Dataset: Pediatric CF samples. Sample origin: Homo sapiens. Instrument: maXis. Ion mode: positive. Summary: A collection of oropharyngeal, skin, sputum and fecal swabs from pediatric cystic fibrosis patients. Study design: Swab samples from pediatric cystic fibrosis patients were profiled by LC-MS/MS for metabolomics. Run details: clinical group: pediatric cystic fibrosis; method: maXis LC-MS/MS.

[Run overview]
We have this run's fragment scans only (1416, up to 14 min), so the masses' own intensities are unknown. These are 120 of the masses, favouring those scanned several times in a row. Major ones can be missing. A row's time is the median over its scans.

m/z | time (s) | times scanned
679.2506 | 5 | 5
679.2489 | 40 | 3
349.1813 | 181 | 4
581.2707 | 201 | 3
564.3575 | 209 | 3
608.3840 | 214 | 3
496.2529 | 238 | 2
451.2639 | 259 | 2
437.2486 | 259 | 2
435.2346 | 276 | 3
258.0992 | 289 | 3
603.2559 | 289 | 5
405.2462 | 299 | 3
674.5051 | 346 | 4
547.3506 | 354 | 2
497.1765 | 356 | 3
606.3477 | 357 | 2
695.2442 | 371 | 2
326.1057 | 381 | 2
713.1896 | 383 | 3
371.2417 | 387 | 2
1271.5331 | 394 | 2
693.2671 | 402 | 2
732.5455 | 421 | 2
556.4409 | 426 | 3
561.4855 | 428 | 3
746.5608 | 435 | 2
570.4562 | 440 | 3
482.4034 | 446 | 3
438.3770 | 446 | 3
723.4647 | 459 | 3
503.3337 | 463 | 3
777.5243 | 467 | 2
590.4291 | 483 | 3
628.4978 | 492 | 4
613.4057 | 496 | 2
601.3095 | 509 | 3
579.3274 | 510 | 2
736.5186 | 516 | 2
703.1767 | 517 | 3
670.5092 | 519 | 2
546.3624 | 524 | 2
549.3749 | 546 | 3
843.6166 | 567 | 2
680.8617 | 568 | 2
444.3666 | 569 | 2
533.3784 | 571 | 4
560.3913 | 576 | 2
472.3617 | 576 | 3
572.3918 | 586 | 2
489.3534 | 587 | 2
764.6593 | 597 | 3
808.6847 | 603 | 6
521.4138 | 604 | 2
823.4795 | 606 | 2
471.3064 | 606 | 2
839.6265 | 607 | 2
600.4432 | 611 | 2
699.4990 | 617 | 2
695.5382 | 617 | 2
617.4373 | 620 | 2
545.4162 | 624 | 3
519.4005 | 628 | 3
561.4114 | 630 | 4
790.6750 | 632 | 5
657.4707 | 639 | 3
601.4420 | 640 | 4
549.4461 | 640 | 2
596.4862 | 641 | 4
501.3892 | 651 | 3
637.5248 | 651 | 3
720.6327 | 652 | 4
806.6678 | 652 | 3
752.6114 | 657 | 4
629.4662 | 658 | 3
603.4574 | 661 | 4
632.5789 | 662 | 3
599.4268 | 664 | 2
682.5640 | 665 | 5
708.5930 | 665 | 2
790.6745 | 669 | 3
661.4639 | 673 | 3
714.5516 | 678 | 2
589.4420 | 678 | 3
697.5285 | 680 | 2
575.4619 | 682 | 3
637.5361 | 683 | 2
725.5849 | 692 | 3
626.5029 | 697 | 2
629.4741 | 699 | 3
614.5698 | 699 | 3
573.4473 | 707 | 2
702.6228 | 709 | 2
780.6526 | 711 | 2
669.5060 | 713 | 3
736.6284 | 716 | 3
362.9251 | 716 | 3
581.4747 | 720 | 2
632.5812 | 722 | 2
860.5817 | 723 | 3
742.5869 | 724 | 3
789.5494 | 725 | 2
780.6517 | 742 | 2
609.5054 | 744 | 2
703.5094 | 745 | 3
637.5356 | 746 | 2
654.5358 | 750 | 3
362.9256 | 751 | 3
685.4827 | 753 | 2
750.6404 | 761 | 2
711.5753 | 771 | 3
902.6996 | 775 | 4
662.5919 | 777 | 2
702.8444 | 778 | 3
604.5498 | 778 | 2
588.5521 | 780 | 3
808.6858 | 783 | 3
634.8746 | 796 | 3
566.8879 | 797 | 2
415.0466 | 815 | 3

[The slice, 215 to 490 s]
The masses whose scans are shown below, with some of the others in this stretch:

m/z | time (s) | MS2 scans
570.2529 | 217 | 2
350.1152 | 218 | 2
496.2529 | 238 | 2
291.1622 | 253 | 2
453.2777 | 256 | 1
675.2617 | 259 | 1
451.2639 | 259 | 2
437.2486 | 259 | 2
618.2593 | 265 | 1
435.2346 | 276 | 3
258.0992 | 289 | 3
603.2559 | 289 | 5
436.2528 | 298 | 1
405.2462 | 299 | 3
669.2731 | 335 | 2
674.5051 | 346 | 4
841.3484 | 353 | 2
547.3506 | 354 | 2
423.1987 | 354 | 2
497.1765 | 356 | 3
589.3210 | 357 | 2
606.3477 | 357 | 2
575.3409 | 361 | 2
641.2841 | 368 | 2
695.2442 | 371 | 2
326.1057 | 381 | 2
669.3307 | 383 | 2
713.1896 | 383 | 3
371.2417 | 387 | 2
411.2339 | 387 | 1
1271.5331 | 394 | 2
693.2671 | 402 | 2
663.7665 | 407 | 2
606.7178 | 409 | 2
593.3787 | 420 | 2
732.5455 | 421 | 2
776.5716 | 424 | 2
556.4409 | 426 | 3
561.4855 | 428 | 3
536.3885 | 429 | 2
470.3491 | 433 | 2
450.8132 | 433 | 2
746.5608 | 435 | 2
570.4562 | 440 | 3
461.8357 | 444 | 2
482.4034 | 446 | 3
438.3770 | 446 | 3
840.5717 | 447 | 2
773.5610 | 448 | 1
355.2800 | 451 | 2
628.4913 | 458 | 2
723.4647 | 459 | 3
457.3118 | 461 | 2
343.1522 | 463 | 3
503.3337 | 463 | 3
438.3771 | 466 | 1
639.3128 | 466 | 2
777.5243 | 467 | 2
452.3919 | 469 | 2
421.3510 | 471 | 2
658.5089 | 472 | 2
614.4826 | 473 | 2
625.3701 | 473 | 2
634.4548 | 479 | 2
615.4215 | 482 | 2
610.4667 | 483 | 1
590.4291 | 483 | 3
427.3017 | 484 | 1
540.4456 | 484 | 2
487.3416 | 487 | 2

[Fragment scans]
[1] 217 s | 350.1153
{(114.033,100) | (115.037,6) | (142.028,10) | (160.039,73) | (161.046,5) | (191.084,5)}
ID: Ion C16H20N3O4S+, likely [M+H]+ of C16H19N3O4S; structure open. Estimated probability 0.94.
Peak formulas, by exact mass: 191.084: C7H15N2O2S+ | 160.039: C9H6NO2+

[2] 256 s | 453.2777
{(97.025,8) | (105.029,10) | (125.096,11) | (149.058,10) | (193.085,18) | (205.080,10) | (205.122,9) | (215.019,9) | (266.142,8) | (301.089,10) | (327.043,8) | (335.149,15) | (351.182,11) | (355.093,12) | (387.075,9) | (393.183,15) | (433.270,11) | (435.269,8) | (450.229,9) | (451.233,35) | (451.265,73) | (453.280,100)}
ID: Precursor loses HF to 433.270. Low-mass fragments fit 125.096 C8H13O+. No formula scored well. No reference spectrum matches.

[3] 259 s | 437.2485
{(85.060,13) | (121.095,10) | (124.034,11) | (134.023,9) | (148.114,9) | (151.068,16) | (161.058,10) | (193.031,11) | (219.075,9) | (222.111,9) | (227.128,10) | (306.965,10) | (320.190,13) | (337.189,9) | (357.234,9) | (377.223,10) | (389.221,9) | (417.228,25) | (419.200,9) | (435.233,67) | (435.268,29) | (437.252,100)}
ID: No formula scored well. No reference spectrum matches.

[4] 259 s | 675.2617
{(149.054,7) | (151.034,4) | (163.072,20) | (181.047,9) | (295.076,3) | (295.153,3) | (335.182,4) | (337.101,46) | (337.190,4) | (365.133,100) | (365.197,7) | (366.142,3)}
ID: Ion formula probably C32H44NaO14+. Estimated probability 0.54.
Peak formulas, by exact mass: 335.182: C17H28NaO5+ | 181.047: C7H10NaO4+ | 163.072: C8H12NaO2+

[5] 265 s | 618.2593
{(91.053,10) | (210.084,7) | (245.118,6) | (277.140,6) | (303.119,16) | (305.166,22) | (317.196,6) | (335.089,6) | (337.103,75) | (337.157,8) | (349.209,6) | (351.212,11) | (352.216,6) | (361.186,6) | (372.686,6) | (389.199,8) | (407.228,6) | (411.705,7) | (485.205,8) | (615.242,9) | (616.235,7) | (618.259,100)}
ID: Ion formula probably C30H42NaO12+. The selected precursor is its M+1 isotope peak. Estimated probability 0.58.

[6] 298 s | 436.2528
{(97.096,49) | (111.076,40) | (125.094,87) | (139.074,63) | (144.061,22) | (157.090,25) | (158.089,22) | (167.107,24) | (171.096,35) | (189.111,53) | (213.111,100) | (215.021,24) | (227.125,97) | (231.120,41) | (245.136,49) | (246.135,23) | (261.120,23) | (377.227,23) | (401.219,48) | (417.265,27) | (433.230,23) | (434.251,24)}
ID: The ion is C20H38NO9+. A better scan would help confirm this.

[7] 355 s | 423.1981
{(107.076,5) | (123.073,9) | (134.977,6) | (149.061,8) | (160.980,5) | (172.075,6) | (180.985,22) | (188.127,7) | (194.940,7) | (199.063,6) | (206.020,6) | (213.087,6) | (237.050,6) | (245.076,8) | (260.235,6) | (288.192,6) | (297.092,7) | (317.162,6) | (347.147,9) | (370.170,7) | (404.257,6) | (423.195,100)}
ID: Ion formula probably C20H32NaO8+. This ion alone may not settle the call.

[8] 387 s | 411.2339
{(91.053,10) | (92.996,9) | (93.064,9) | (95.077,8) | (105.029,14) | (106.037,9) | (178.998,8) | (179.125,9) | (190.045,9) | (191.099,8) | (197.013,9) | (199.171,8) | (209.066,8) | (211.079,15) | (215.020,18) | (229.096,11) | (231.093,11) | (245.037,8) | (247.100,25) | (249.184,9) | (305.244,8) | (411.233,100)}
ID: Ion formula probably C20H36NaO7+. This ion alone may not settle the call.

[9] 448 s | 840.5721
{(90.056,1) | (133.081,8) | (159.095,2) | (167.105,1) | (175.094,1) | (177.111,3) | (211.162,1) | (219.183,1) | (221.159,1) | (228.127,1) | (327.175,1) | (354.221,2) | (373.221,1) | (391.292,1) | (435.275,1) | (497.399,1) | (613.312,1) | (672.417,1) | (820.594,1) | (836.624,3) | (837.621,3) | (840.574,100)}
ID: Ion formula probably C46H83NO10P+. A better scan would help confirm this.

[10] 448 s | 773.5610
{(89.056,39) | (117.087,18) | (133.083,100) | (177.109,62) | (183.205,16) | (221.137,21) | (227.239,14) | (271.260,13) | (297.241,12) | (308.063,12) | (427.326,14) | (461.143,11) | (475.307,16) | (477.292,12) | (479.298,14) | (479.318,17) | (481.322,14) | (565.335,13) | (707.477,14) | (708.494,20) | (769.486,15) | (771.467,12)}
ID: Ion formula probably C39H81O14+. This ion alone may not settle the call. Much of the strong signal is not assigned to this ion.

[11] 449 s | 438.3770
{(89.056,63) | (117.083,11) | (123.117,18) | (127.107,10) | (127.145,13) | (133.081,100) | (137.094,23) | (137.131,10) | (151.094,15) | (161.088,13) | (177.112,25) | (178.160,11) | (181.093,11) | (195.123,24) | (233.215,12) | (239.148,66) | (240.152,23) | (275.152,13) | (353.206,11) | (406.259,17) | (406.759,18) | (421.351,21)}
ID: Ion C23H52NO6+, likely [M+NH4]+ of C23H48O6; structure open. Much of the strong signal is not assigned to this ion.

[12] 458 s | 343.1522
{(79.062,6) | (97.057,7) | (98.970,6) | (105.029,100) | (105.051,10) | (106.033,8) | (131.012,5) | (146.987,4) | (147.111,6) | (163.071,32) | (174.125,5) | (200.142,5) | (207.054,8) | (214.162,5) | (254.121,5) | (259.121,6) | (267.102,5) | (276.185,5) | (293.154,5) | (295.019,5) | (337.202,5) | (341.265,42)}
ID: Ion formula probably C20H23O5+. Much of the strong signal is not assigned to this ion.

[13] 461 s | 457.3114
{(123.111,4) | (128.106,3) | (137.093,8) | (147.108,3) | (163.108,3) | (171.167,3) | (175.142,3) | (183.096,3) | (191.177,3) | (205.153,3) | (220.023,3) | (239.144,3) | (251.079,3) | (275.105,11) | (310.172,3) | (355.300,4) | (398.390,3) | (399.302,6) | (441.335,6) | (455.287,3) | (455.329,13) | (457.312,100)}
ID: No formula scored well. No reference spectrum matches.

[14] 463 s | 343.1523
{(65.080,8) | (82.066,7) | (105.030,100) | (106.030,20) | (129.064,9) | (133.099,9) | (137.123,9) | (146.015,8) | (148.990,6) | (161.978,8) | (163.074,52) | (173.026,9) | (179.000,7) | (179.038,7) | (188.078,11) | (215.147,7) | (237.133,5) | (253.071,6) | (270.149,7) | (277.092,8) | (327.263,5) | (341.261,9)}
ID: The ion is C20H23O5+. Much of the strong signal is not assigned to this ion.

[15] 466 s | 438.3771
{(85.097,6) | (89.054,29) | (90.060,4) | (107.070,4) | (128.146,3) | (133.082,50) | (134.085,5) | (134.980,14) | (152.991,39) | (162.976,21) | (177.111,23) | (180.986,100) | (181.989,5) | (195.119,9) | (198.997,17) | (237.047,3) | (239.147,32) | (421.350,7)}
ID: Ion C23H52NO6+, likely [M+NH4]+ of C23H48O6; structure open. Much of the strong signal is not assigned to this ion.

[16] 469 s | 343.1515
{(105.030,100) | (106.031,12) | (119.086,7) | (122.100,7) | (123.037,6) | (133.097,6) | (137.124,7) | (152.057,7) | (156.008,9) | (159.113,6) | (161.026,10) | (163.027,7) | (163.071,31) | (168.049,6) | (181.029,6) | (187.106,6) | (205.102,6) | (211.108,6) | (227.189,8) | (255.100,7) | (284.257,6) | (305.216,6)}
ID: The ion is C20H23O5+. A better scan would help confirm this. Much of the strong signal is not assigned to this ion.

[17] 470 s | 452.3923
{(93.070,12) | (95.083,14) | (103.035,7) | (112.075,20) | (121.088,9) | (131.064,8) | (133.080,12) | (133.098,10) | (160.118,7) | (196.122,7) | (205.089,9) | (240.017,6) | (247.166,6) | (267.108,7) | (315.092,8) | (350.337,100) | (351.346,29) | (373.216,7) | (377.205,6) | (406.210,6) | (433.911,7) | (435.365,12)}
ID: Precursor loses NH3 to 435.365. Low-mass fragments fit 93.070 C7H9+. No formula scored well. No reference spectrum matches.

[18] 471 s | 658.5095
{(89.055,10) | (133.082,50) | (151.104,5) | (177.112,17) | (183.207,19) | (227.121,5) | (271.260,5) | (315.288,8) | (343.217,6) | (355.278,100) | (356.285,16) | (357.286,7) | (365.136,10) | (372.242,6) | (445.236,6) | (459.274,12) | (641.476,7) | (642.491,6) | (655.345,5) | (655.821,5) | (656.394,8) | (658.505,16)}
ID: Ion formula probably C33H72NO11+. A better scan would help confirm this. Much of the strong signal is not assigned to this ion.

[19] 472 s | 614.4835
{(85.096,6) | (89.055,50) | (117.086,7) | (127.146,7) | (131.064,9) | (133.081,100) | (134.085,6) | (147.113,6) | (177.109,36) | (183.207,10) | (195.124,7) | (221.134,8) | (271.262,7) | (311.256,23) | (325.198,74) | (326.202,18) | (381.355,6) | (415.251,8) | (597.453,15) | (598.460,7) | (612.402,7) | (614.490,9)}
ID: Ion C31H68NO10+, likely [M+NH4]+ of C31H64O10; structure open. Much of the strong signal is not assigned to this ion.

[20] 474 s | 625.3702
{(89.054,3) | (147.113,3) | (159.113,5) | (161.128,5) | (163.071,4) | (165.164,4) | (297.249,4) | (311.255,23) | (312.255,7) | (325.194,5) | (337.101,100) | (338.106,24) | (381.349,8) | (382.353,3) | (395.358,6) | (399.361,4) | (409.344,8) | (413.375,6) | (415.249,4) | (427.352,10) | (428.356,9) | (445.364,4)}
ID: Low-mass fragments fit 161.128 C7H17N2O2+, 159.113 C7H15N2O2+. No formula scored well. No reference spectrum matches.

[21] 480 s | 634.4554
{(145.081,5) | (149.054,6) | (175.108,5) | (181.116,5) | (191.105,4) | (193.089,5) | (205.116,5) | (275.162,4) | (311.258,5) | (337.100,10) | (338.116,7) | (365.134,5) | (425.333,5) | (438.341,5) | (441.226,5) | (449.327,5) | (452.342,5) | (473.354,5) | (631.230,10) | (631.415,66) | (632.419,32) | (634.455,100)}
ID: No formula scored well. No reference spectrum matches.

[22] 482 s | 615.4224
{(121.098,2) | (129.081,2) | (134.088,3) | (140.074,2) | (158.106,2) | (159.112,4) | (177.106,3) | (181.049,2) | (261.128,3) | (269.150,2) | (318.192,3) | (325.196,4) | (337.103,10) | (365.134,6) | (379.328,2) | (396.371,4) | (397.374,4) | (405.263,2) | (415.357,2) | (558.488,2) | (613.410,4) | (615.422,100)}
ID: Ion formula probably C35H60NaO7+. A better scan would help confirm this.

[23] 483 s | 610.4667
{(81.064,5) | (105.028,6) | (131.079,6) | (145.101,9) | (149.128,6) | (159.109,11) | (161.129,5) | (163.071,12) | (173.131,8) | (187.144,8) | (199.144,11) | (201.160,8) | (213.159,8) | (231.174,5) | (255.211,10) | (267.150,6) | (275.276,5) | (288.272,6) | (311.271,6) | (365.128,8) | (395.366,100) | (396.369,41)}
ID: The ion is C35H64NO7+. A better scan would help confirm this. Much of the strong signal is not assigned to this ion.

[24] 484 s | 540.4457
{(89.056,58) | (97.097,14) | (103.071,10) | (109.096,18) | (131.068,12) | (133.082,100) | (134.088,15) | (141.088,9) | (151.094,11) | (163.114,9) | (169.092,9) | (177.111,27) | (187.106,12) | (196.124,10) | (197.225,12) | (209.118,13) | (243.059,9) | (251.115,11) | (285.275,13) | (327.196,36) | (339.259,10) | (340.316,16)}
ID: Ion C28H62NO8+, likely [M+NH4]+ of C28H58O8; structure open. Much of the strong signal is not assigned to this ion.

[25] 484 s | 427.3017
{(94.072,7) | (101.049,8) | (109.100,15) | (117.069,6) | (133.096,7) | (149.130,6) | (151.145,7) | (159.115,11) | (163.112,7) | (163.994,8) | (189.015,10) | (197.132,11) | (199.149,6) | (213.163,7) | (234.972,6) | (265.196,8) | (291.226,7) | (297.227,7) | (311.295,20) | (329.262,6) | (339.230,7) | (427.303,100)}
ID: Low-mass fragments fit 133.096 C5H13N2O2+, 117.069 C9H9+. No formula scored well. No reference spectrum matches.

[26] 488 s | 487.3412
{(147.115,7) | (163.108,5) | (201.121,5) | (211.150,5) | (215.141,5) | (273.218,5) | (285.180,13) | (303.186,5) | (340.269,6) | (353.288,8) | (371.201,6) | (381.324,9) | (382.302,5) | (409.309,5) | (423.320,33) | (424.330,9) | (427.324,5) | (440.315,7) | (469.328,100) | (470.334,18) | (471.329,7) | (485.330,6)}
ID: The ion is C30H47O5+. Estimated probability 0.98.
Peak formulas, by exact mass: 469.328: C30H45O4+ | 409.309: C28H41O2+
Chance of each structure for C30H46O5 [M+H]+: Quillaic acid, CC1(C)CCC2(C(=O)O)C(O)CC3(C)C(=CCC4C5(C)CCC(O)C(C)(C=O)C5CCC43C)C2C1: 0.07 | actinidic acid, C=C1CCC2(C(=O)O)CCC3(C)C(=CCC4C5(C)CC(O)C(O)C(C)(CO)C5CCC43C)C2C1C: 0.07 | not listed: 0.86

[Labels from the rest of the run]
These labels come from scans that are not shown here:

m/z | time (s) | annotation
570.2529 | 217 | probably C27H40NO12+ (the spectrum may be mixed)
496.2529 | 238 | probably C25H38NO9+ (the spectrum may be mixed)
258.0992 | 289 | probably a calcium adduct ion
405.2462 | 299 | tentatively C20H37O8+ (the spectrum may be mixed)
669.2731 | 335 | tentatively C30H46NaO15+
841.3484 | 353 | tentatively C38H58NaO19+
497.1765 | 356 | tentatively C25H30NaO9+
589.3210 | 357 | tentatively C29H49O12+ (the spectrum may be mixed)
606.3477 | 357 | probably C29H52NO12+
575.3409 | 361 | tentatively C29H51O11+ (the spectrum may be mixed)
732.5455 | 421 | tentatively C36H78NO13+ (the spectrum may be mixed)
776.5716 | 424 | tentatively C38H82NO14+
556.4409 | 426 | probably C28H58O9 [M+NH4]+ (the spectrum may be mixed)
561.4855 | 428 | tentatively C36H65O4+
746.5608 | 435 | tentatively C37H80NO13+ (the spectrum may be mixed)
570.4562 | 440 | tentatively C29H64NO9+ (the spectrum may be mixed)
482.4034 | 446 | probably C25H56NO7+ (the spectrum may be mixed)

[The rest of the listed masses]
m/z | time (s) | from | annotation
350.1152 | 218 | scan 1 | probably C16H19N3O4S [M+H]+
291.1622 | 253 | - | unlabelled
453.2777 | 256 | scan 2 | unlabelled
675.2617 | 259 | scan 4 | tentatively C32H44NaO14+
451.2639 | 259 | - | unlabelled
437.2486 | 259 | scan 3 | unlabelled
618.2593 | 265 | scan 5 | perhaps an isotope peak of C30H42NaO12+
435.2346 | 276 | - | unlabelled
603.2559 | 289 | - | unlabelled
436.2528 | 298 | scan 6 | probably C20H38NO9+
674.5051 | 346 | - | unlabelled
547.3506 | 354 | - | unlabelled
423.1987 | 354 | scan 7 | tentatively C20H32NaO8+
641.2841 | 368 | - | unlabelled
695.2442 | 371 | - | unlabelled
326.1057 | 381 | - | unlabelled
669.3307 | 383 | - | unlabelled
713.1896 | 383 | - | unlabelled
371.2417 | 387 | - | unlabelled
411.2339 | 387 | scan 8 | tentatively C20H36NaO7+
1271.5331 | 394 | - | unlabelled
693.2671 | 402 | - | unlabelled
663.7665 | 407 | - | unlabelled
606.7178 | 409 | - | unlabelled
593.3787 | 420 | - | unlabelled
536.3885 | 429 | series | likely a PEG-type polymer or detergent, in a series 44.026 Da apart in neutral mass
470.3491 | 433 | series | likely a PEG-type polymer or detergent, in a series 44.026 Da apart in neutral mass
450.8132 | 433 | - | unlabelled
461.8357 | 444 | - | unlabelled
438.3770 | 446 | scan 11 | probably C23H48O6 [M+NH4]+ (the spectrum may be mixed)
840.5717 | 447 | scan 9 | tentatively C46H83NO10P+
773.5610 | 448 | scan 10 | tentatively C39H81O14+ (the spectrum may be mixed)
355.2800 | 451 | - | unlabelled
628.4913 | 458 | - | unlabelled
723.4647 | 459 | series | likely a PEG-type polymer or detergent, in a series 44.026 Da apart in neutral mass
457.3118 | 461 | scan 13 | unlabelled
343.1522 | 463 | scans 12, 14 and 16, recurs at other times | tentatively C20H23O5+ (the spectrum may be mixed) (perhaps background, or a peak's tail)
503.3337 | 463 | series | likely a PEG-type polymer or detergent, in a series 44.026 Da apart in neutral mass
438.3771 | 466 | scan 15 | probably C23H48O6 [M+NH4]+ (the spectrum may be mixed)
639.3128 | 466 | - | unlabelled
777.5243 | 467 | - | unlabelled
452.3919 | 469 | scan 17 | unlabelled
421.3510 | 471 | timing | probably [M+H]+ of the molecule that gives 438.3771 (C23H48O6)
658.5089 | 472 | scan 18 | tentatively C33H72NO11+ (the spectrum may be mixed)
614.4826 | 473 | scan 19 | probably C31H64O10 [M+NH4]+ (the spectrum may be mixed)
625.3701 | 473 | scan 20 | unlabelled
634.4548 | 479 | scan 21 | unlabelled
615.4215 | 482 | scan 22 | tentatively C35H60NaO7+
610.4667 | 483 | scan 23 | probably C35H64NO7+ (the spectrum may be mixed)
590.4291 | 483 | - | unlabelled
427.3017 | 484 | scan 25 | unlabelled
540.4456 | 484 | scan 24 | probably C28H58O8 [M+NH4]+ (the spectrum may be mixed)
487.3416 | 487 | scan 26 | C30H47O5+

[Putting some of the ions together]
- At 466 s, 2 masses probably come from one molecule, C23H48O6: 438.3771 [M+NH4]+ and 421.3510 [M+H]+.